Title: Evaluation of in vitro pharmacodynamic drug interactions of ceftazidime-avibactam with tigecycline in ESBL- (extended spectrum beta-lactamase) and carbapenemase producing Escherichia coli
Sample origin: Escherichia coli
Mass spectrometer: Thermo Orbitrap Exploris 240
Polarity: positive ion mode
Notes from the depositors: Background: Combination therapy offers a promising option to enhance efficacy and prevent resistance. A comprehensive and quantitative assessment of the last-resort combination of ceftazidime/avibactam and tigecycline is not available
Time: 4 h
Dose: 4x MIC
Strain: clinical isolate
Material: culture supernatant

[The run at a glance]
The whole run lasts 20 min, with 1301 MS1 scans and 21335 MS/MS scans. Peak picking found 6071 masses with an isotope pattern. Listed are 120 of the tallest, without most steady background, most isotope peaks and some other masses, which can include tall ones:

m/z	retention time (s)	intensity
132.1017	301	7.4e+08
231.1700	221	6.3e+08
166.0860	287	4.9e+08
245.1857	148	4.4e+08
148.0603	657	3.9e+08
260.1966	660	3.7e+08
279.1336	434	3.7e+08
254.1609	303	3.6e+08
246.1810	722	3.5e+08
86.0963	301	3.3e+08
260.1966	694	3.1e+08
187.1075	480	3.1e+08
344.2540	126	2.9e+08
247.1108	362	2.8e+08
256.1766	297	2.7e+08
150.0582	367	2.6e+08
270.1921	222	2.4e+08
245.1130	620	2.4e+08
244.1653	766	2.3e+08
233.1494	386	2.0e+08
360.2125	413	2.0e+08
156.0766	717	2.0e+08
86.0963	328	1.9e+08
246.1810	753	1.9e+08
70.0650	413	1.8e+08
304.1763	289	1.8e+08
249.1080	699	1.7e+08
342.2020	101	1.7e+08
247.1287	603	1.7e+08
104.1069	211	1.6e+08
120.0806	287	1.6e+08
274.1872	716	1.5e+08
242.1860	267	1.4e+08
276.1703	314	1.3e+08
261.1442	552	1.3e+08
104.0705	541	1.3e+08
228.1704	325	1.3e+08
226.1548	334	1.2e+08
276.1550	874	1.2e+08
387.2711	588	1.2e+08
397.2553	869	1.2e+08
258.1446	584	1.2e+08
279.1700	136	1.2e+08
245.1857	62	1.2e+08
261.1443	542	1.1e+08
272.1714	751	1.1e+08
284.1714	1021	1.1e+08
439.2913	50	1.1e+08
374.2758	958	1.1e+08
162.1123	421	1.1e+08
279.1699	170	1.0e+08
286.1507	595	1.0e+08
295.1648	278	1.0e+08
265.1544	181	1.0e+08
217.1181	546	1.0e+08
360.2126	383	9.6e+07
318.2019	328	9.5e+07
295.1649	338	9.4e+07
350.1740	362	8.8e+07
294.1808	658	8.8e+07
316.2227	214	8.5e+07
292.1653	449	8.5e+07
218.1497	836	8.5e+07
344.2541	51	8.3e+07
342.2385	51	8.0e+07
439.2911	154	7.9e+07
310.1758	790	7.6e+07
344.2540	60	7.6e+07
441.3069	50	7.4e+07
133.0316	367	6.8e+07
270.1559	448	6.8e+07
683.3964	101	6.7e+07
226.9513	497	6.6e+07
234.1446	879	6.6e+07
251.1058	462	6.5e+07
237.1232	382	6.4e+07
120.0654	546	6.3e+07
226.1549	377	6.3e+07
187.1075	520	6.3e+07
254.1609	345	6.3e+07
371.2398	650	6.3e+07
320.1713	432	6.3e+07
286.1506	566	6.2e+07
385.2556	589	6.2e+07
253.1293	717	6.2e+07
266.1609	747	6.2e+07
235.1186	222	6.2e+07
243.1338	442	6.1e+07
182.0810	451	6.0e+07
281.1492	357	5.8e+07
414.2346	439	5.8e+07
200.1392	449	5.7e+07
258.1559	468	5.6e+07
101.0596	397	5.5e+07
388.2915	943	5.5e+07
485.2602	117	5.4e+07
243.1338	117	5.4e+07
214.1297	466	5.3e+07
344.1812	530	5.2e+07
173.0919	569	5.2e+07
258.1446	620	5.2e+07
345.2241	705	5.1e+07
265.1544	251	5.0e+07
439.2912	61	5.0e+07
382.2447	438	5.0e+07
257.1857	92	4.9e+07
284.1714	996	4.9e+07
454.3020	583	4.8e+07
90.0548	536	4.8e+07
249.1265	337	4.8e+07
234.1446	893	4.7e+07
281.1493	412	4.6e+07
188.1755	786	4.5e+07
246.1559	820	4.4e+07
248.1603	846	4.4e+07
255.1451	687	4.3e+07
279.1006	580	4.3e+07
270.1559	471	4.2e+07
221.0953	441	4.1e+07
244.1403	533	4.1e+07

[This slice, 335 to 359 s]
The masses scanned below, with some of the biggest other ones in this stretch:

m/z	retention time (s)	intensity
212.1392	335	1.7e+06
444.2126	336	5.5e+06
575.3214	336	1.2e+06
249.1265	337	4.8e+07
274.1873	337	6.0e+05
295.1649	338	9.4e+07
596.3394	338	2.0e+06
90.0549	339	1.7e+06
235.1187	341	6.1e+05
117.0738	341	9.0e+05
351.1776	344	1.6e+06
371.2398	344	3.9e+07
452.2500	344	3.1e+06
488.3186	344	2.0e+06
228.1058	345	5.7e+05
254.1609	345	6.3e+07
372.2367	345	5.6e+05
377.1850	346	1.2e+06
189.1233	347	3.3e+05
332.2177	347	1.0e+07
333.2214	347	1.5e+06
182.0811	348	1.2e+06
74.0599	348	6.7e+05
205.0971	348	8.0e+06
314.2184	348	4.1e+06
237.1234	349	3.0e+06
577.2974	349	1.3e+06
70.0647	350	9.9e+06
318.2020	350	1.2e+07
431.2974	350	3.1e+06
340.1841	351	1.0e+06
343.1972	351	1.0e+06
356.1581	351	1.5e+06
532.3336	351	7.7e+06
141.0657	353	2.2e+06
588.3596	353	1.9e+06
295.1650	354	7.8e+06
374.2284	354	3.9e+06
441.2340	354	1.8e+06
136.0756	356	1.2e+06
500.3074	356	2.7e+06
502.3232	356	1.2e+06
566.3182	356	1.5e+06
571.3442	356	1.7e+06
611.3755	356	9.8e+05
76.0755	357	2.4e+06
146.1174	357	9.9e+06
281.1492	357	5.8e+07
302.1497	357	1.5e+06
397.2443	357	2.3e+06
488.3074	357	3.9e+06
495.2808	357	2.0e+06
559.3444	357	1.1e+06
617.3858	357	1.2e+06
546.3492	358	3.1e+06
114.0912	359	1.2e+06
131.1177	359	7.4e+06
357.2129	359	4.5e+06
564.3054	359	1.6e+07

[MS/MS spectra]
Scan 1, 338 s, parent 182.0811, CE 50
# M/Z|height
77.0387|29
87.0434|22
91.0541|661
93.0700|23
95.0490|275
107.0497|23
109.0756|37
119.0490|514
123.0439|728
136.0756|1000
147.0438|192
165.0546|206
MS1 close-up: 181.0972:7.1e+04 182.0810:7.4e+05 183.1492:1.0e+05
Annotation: C9H11NO3, seen as [M+H]+. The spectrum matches Tyrosine, NC(Cc1ccc(O)cc1)C(=O)O (MSI level 2). Compound class: Organic acids and derivatives > Carboxylic acids and derivatives.
Fragment ions:
  77.0387 C6H5+
  91.0541 C7H7+ (C2H5NO3 lost)
  95.0490 C6H7O+ (C3H5NO2 lost)
  107.0497 C7H7O+ (C2H5NO2 lost)
  119.0490 C8H7O+ (CH5NO2 lost)
  123.0439 C7H7O2+ (C2H5NO lost)
  136.0756 C8H10NO+ (CH2O2 lost)
  147.0438 C9H7O2+ (H2O + NH3 lost)
  165.0546 C9H9O3+ (NH3 lost)

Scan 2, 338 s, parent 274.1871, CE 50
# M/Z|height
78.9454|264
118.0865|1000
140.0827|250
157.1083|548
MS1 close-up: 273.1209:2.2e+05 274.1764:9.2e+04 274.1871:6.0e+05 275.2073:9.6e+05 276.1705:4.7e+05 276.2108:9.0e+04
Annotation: Composition C11H24N5O3+; not identified further. This ion alone may not settle the call.
Fragment ions:
  118.0865 C5H12NO2+
  140.0827 C6H10N3O+
  157.1083 C6H13N4O+

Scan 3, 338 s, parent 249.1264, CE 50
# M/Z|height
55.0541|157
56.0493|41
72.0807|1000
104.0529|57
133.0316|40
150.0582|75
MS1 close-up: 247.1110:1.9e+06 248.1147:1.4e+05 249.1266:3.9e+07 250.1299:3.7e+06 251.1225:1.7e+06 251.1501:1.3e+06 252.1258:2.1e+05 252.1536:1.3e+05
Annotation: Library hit: CSCCC(NC(=O)C(N)C(C)C)C(=O)O; C10H20N2O3S; [M+H]+.
Fragment ions:
  55.0541 C4H7+
  56.0493 C3H6N+
  72.0807 C4H10N+ valine immonium
  104.0529 C4H10NS+
  133.0316 C5H9O2S+ from *C(CCSC)C(=O)O
  150.0582 C5H12NO2S+ from *NC(CCSC)C(=O)O

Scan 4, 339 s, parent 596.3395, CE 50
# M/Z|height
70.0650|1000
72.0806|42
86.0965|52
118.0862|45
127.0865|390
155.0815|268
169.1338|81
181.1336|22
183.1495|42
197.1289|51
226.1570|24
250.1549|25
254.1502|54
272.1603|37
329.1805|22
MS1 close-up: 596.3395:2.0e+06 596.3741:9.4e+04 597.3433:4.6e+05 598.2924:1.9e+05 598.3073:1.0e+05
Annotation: Composition C27H46N7O8+; not identified further. Class: Polypeptides.
Fragment ions:
  70.0650 C4H8N+
  72.0806 C4H10N+
  86.0965 C5H12N+
  118.0862 C5H12NO2+
  127.0865 C6H11N2O+
  155.0815 C7H11N2O2+
  169.1338 C9H17N2O+
  183.1495 C10H19N2O+
  197.1289 C10H17N2O2+
  254.1502 C12H20N3O3+

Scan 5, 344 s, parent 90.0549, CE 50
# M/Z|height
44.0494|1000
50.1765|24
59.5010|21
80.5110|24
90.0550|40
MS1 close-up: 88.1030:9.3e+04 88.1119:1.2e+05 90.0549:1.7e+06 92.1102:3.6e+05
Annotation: C3H8NO2+; most likely C3H7NO2 as [M+H]+. No structure assigned. A better scan would help confirm this.
Fragment ions:
  44.0494 C2H6N+ (CH2O2 lost)
  90.0550 C3H8NO2+ (precursor)
Structure candidates for C3H7NO2 [M+H]+, most likely first:
  Alanine, CC(N)C(=O)O 0.31
  beta-Alanine, NCCC(=O)O 0.03
  Sarcosine, CNCC(=O)O 0.03
  something else 0.63

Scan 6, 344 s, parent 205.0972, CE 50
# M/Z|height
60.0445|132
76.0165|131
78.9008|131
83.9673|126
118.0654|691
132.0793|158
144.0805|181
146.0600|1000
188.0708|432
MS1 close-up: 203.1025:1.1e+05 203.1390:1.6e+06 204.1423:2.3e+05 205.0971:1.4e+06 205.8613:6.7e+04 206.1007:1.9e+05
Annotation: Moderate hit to Tryptophan, NC(Cc1c[nH]c2ccccc12)C(=O)O; C11H12N2O2 as [M+H]+. The formula is firmer than the structure. Compound class: Organoheterocyclic compounds > Indoles and derivatives.
Fragment ions:
  118.0654 C8H8N+ (C3H5NO2 lost)
  144.0805 C10H10N+ (CH3NO2 lost)
  146.0600 C9H8NO+ (C2H5NO lost)
  188.0708 C11H10NO2+ (NH3 lost)

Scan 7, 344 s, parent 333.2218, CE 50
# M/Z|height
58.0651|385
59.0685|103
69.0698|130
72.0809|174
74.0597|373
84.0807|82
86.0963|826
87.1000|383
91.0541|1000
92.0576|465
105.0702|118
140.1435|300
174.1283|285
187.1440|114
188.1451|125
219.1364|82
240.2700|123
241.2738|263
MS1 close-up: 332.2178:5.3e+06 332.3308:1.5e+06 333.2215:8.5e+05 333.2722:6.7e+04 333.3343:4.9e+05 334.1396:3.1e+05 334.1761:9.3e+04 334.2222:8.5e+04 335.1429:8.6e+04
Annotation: C15H30N3O5+; most likely C15H29N3O5 as [M+H]+. No structure assigned. What was isolated is the M+1 isotope of that ion.

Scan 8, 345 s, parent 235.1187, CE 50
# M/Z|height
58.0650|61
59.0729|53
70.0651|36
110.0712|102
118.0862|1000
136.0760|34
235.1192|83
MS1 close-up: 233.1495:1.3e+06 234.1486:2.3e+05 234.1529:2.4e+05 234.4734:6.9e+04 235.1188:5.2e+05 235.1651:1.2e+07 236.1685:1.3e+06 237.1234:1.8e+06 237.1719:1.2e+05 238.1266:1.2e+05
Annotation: Likely Cyclo(his-pro), O=C1C(Cc2cnc[nH]2)N=C(O)C2CCCN12 (C11H14N4O2, [M+H]+). Class: Carboxylic acids and derivatives. A better scan would help confirm this. The spectrum may be mixed.
Fragment ions:
  58.0650 C3H8N+
  110.0712 C5H8N3+ histidine immonium
  118.0862 C5H12NO2+
  235.1192 C11H15N4O2+ (precursor)
Structure candidates for C11H14N4O2 [M+H]+, most likely first:
  Cyclo(his-pro), O=C1C(Cc2cnc[nH]2)N=C(O)C2CCCN12 0.81
  something else 0.19

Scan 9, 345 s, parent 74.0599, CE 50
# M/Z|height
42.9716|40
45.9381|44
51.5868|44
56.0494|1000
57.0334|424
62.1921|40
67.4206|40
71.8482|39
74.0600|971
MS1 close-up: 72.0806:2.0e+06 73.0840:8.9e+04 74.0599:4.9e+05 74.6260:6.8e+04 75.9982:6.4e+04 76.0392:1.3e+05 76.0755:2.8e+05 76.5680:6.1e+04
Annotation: Composition C3H8NO+; not identified further. Possibly formed in the source.
Fragment ions:
  56.0494 C3H6N+ (H2O lost)
  57.0334 C3H5O+ (NH3 lost)
  74.0600 C3H8NO+ (precursor)

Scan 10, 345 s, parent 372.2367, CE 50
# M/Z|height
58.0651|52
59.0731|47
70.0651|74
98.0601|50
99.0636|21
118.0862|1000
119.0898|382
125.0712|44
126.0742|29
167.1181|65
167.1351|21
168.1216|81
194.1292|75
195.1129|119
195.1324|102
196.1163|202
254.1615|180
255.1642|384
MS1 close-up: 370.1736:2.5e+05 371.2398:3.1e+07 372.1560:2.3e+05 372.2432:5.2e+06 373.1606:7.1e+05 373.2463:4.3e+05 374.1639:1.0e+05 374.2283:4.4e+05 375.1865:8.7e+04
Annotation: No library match. Formula: undetermined. By mass alone: 167.1181 C9H15N2O+, 118.0862 C5H12NO2+, 98.0601 C5H8NO+, 70.0651 C4H8N+, 58.0651 C3H8N+. The spectrum may be mixed.

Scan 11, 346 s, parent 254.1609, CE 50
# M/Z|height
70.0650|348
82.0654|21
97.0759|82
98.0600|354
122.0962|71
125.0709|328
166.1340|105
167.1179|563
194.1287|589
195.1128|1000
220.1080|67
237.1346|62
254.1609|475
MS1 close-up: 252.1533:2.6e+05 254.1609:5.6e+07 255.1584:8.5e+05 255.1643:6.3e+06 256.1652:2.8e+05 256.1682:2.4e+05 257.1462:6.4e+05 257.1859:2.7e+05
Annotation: Composition C11H20N5O2+; not identified further. Class: Carboxylic acids and derivatives.
Fragment ions:
  70.0650 C4H8N+
  97.0759 C5H9N2+
  98.0600 C5H8NO+
  122.0962 C8H12N+
  125.0709 C6H9N2O+
  166.1340 C9H16N3+ (C2H4N2O2 lost)
  167.1179 C9H15N2O+ (C2H5N3O lost)
  194.1287 C10H16N3O+ (CH4N2O lost)
  195.1128 C10H15N2O2+ (CH5N3 lost)
  237.1346 C11H17N4O2+ (NH3 lost)
  254.1609 C11H20N5O2+ (precursor)

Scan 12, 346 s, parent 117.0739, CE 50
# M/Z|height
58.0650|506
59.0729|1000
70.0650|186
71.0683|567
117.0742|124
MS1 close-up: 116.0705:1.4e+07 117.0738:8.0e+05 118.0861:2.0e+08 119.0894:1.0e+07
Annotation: Likely Proline, O=C(O)C1CCCN1 (C5H9NO2, [M+H]+). Class: Carboxylic acids and derivatives. What was isolated is the M+1 isotope of that ion.

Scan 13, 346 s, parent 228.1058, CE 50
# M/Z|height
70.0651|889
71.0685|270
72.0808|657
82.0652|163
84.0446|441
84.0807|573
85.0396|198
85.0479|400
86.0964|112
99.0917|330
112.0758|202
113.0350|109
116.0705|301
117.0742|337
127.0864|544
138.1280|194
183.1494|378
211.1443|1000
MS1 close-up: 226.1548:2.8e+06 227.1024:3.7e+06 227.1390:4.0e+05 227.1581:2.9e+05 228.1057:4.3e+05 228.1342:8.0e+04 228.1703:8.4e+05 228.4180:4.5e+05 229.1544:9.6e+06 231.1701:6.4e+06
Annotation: Composition C10H15N2O4+; not identified further. Class: Carboxylic acids and derivatives. What was isolated is the M+1 isotope of that ion. The spectrum may be mixed.

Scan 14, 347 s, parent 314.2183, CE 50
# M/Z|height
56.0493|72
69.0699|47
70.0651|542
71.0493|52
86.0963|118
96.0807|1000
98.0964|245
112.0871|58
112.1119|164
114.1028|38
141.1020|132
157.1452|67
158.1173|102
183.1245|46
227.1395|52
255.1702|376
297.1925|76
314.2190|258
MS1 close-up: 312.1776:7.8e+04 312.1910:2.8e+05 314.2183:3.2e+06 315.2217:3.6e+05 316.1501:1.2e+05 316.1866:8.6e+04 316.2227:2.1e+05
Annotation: Best ion formula, uncertain: C14H28N5O3+.
Fragment ions:
  56.0493 C3H6N+
  69.0699 C5H9+
  70.0651 C4H8N+
  71.0493 C4H7O+
  86.0963 C5H12N+
  96.0807 C6H10N+
  98.0964 C6H12N+
  112.0871 C5H10N3+
  112.1119 C7H14N+
  141.1020 C7H13N2O+
  157.1452 C7H17N4+
  158.1173 C8H16NO2+
  183.1245 C8H15N4O+
  227.1395 C11H19N2O3+ (C3H9N3 lost)
  255.1702 C13H23N2O3+ (CH5N3 lost)
  297.1925 C14H25N4O3+ (NH3 lost)
  314.2190 C14H28N5O3+ (precursor)

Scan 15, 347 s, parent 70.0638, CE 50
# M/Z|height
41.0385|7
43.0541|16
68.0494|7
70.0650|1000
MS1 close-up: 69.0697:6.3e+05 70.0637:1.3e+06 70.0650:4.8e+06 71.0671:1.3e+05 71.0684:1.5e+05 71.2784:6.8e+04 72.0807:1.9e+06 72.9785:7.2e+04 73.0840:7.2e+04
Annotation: Best ion formula, uncertain: C4H8N+.
Fragment ions:
  41.0385 C3H5+ (CH3N lost)
  43.0541 C3H7+ (HCN lost)
  70.0650 C4H8N+ (precursor)

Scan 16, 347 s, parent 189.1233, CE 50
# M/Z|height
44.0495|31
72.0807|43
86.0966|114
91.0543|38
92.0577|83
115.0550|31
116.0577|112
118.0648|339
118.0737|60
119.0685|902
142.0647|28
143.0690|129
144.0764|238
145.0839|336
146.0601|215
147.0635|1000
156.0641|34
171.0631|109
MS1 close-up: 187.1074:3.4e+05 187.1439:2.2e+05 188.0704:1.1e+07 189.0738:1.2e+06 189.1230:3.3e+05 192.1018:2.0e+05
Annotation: Composition C8H17N2O3+; not identified further. Much of the strong signal is not assigned to this ion. The spectrum may be mixed.

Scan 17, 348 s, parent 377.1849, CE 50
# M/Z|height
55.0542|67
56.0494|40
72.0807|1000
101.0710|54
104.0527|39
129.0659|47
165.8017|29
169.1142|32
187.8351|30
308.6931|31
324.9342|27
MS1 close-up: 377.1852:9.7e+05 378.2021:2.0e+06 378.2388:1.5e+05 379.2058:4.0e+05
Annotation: C15H29N4O5S+; most likely C15H28N4O5S as [M+H]+. No structure assigned. Class: Polypeptides.
Fragment ions:
  55.0542 C4H7+
  56.0494 C3H6N+
  72.0807 C4H10N+
  101.0710 C4H9N2O+
  129.0659 C5H9N2O2+

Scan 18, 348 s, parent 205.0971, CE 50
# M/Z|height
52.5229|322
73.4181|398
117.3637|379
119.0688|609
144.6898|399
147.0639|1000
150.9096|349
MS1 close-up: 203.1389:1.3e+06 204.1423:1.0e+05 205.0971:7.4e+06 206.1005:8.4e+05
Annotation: Likely siloxane background ion.

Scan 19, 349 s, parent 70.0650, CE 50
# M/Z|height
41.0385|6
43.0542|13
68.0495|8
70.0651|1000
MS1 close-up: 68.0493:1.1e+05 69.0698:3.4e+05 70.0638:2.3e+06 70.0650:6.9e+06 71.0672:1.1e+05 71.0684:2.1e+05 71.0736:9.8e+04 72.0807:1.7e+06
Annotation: Composition C4H8N+; not identified further. Possibly formed in the source.
Fragment ions:
  41.0385 C3H5+ (CH3N lost)
  43.0542 C3H7+ (HCN lost)
  70.0651 C4H8N+ (precursor)

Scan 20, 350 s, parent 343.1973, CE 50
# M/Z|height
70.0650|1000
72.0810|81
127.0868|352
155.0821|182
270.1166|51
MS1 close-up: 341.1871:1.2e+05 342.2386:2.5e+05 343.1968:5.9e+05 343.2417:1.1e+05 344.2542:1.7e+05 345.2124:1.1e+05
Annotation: C15H27N4O5+; most likely C15H26N4O5 as [M+H]+. No structure assigned.
Fragment ions:
  70.0650 C4H8N+
  72.0810 C4H10N+
  127.0868 C6H11N2O+
  155.0821 C7H11N2O2+

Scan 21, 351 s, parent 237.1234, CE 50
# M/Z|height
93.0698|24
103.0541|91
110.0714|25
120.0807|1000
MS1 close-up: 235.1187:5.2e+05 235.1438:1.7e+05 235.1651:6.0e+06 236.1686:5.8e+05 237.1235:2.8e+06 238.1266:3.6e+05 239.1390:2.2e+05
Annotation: C12H17N2O3+; most likely C12H16N2O3 as [M+H]+. No structure assigned. Class: Carboxylic acids and derivatives.
Fragment ions:
  103.0541 C8H7+
  120.0807 C8H10N+

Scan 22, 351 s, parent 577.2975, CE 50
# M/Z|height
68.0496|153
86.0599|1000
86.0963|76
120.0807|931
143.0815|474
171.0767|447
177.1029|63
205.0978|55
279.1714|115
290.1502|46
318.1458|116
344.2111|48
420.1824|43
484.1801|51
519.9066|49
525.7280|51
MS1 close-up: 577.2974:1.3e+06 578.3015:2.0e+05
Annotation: C27H41N6O8+; most likely C27H40N6O8 as [M+H]+. No structure assigned. Class: Carboxylic acids and derivatives.
Fragment ions:
  68.0496 C4H6N+
  86.0599 C4H8NO+
  86.0963 C5H12N+
  120.0807 C8H10N+
  143.0815 C6H11N2O2+
  171.0767 C7H11N2O3+
  177.1029 C10H13N2O+
  205.0978 C11H13N2O2+
  290.1502 C15H20N3O3+
  318.1458 C18H22O5+•

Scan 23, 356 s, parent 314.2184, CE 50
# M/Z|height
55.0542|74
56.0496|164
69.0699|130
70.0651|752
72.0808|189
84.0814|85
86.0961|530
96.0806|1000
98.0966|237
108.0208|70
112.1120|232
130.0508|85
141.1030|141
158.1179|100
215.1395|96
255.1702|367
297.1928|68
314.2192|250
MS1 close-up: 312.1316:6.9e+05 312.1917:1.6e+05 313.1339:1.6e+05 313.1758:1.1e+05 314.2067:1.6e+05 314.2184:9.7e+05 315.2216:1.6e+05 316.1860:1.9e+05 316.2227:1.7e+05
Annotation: C14H28N5O3+; most likely C14H27N5O3 as [M+H]+. No structure assigned.
Fragment ions:
  55.0542 C4H7+
  56.0496 C3H6N+
  69.0699 C5H9+
  70.0651 C4H8N+
  72.0808 C4H10N+
  84.0814 C5H10N+
  86.0961 C5H12N+
  96.0806 C6H10N+
  98.0966 C6H12N+
  112.1120 C7H14N+
  141.1030 C7H13N2O+
  158.1179 C8H16NO2+
  215.1395 C10H19N2O3+ (C4H9N3 lost)
  255.1702 C13H23N2O3+ (CH5N3 lost)
  297.1928 C14H25N4O3+ (NH3 lost)
  314.2192 C14H28N5O3+ (precursor)

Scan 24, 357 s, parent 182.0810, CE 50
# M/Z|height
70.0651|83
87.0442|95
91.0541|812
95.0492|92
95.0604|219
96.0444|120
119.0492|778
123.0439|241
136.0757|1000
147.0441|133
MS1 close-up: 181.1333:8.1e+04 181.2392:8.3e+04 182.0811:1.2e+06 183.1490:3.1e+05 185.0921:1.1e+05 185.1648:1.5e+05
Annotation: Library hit: Tyrosine; C9H11NO3; [M+H]+; NC(Cc1ccc(O)cc1)C(=O)O. Ambiguous: 3-Hydroxyphenylalanine (NC(Cc1cccc(O)c1)C(=O)O) fits too.
Fragment ions:
  91.0541 C7H7+ (C2H5NO3 lost)
  95.0492 C6H7O+ (C3H5NO2 lost)
  119.0492 C8H7O+ (CH5NO2 lost)
  123.0439 C7H7O2+ (C2H5NO lost)
  136.0757 C8H10NO+ (CH2O2 lost)
  147.0441 C9H7O2+ (H2O + NH3 lost)

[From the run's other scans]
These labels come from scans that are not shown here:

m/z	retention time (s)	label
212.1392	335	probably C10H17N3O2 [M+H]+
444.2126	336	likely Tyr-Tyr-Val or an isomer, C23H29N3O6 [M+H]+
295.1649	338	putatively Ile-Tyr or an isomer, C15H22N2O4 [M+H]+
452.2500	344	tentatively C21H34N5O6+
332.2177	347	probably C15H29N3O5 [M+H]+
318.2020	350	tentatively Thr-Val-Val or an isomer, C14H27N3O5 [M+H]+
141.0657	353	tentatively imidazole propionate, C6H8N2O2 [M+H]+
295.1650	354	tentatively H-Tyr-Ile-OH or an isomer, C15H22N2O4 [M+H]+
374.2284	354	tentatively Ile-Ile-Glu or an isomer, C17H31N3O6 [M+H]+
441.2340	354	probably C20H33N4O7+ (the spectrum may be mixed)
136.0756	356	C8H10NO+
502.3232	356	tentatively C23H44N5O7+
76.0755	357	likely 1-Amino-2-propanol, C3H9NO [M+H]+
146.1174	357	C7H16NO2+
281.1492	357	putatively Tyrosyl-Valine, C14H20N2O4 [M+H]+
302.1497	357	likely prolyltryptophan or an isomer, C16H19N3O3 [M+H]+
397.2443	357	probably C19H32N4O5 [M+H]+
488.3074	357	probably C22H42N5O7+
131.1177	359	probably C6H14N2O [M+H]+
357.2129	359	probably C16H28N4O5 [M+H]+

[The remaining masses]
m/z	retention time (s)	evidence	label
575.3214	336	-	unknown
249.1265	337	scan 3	putatively CSCCC(NC(=O)C(N)C(C)C)C(=O)O, C10H20N2O3S [M+H]+
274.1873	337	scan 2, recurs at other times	probably C11H24N5O3+ (perhaps background, or a peak's tail)
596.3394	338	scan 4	C27H46N7O8+
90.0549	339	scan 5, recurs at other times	probably C3H7NO2 [M+H]+ (perhaps background, or a peak's tail)
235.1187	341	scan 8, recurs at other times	likely Cyclo(his-pro), C11H14N4O2 [M+H]+ (the spectrum may be mixed) (perhaps background, or a peak's tail)
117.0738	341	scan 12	perhaps an isotope peak of C5H10NO2+
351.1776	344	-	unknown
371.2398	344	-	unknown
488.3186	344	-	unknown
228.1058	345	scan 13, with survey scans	probably an isotope peak of 227.1025
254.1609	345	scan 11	C11H20N5O2+
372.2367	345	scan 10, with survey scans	probably an isotope peak of 371.2398
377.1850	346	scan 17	probably C15H28N4O5S [M+H]+
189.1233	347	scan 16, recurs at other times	probably C8H17N2O3+ (the spectrum may be mixed) (perhaps background, or a peak's tail)
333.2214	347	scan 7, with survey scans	probably an isotope peak of 332.2177
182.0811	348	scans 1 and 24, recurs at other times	putatively Tyrosine, C9H11NO3 [M+H]+ (perhaps background, or a peak's tail)
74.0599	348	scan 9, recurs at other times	C3H8NO+ (perhaps background, or a peak's tail)
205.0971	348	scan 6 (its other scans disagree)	tentatively Tryptophan or an isomer, C11H12N2O2 [M+H]+
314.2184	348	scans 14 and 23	probably C14H27N5O3 [M+H]+
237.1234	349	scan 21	probably C12H16N2O3 [M+H]+
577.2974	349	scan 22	probably C27H40N6O8 [M+H]+
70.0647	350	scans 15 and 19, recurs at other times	tentatively C4H8N+ (perhaps background, or a peak's tail)
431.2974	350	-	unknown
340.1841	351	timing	probably [M+Na]+ of the molecule that gives 318.2020 (tentatively Thr-Val-Val or an isomer)
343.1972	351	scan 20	probably C15H26N4O5 [M+H]+
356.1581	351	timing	probably [M+K]+ of the molecule that gives 318.2020 (tentatively Thr-Val-Val or an isomer)
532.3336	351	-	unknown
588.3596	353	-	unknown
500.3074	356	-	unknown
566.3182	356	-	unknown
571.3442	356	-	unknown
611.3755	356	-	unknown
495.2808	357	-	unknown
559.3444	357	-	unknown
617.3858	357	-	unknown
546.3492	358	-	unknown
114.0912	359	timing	probably [M+H-NH3]+ of the molecule that gives 131.1177 (C6H14N2O)
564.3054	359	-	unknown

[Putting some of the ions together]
- At 350 s, 3 masses probably come from one molecule, tentatively Thr-Val-Val or an isomer (C14H27N3O5): 318.2020 [M+H]+, 340.1841 [M+Na]+ and 356.1581 [M+K]+.
- At 359 s, 2 masses probably come from one molecule, C6H14N2O: 131.1177 [M+H]+ and 114.0912 [M+H-NH3]+.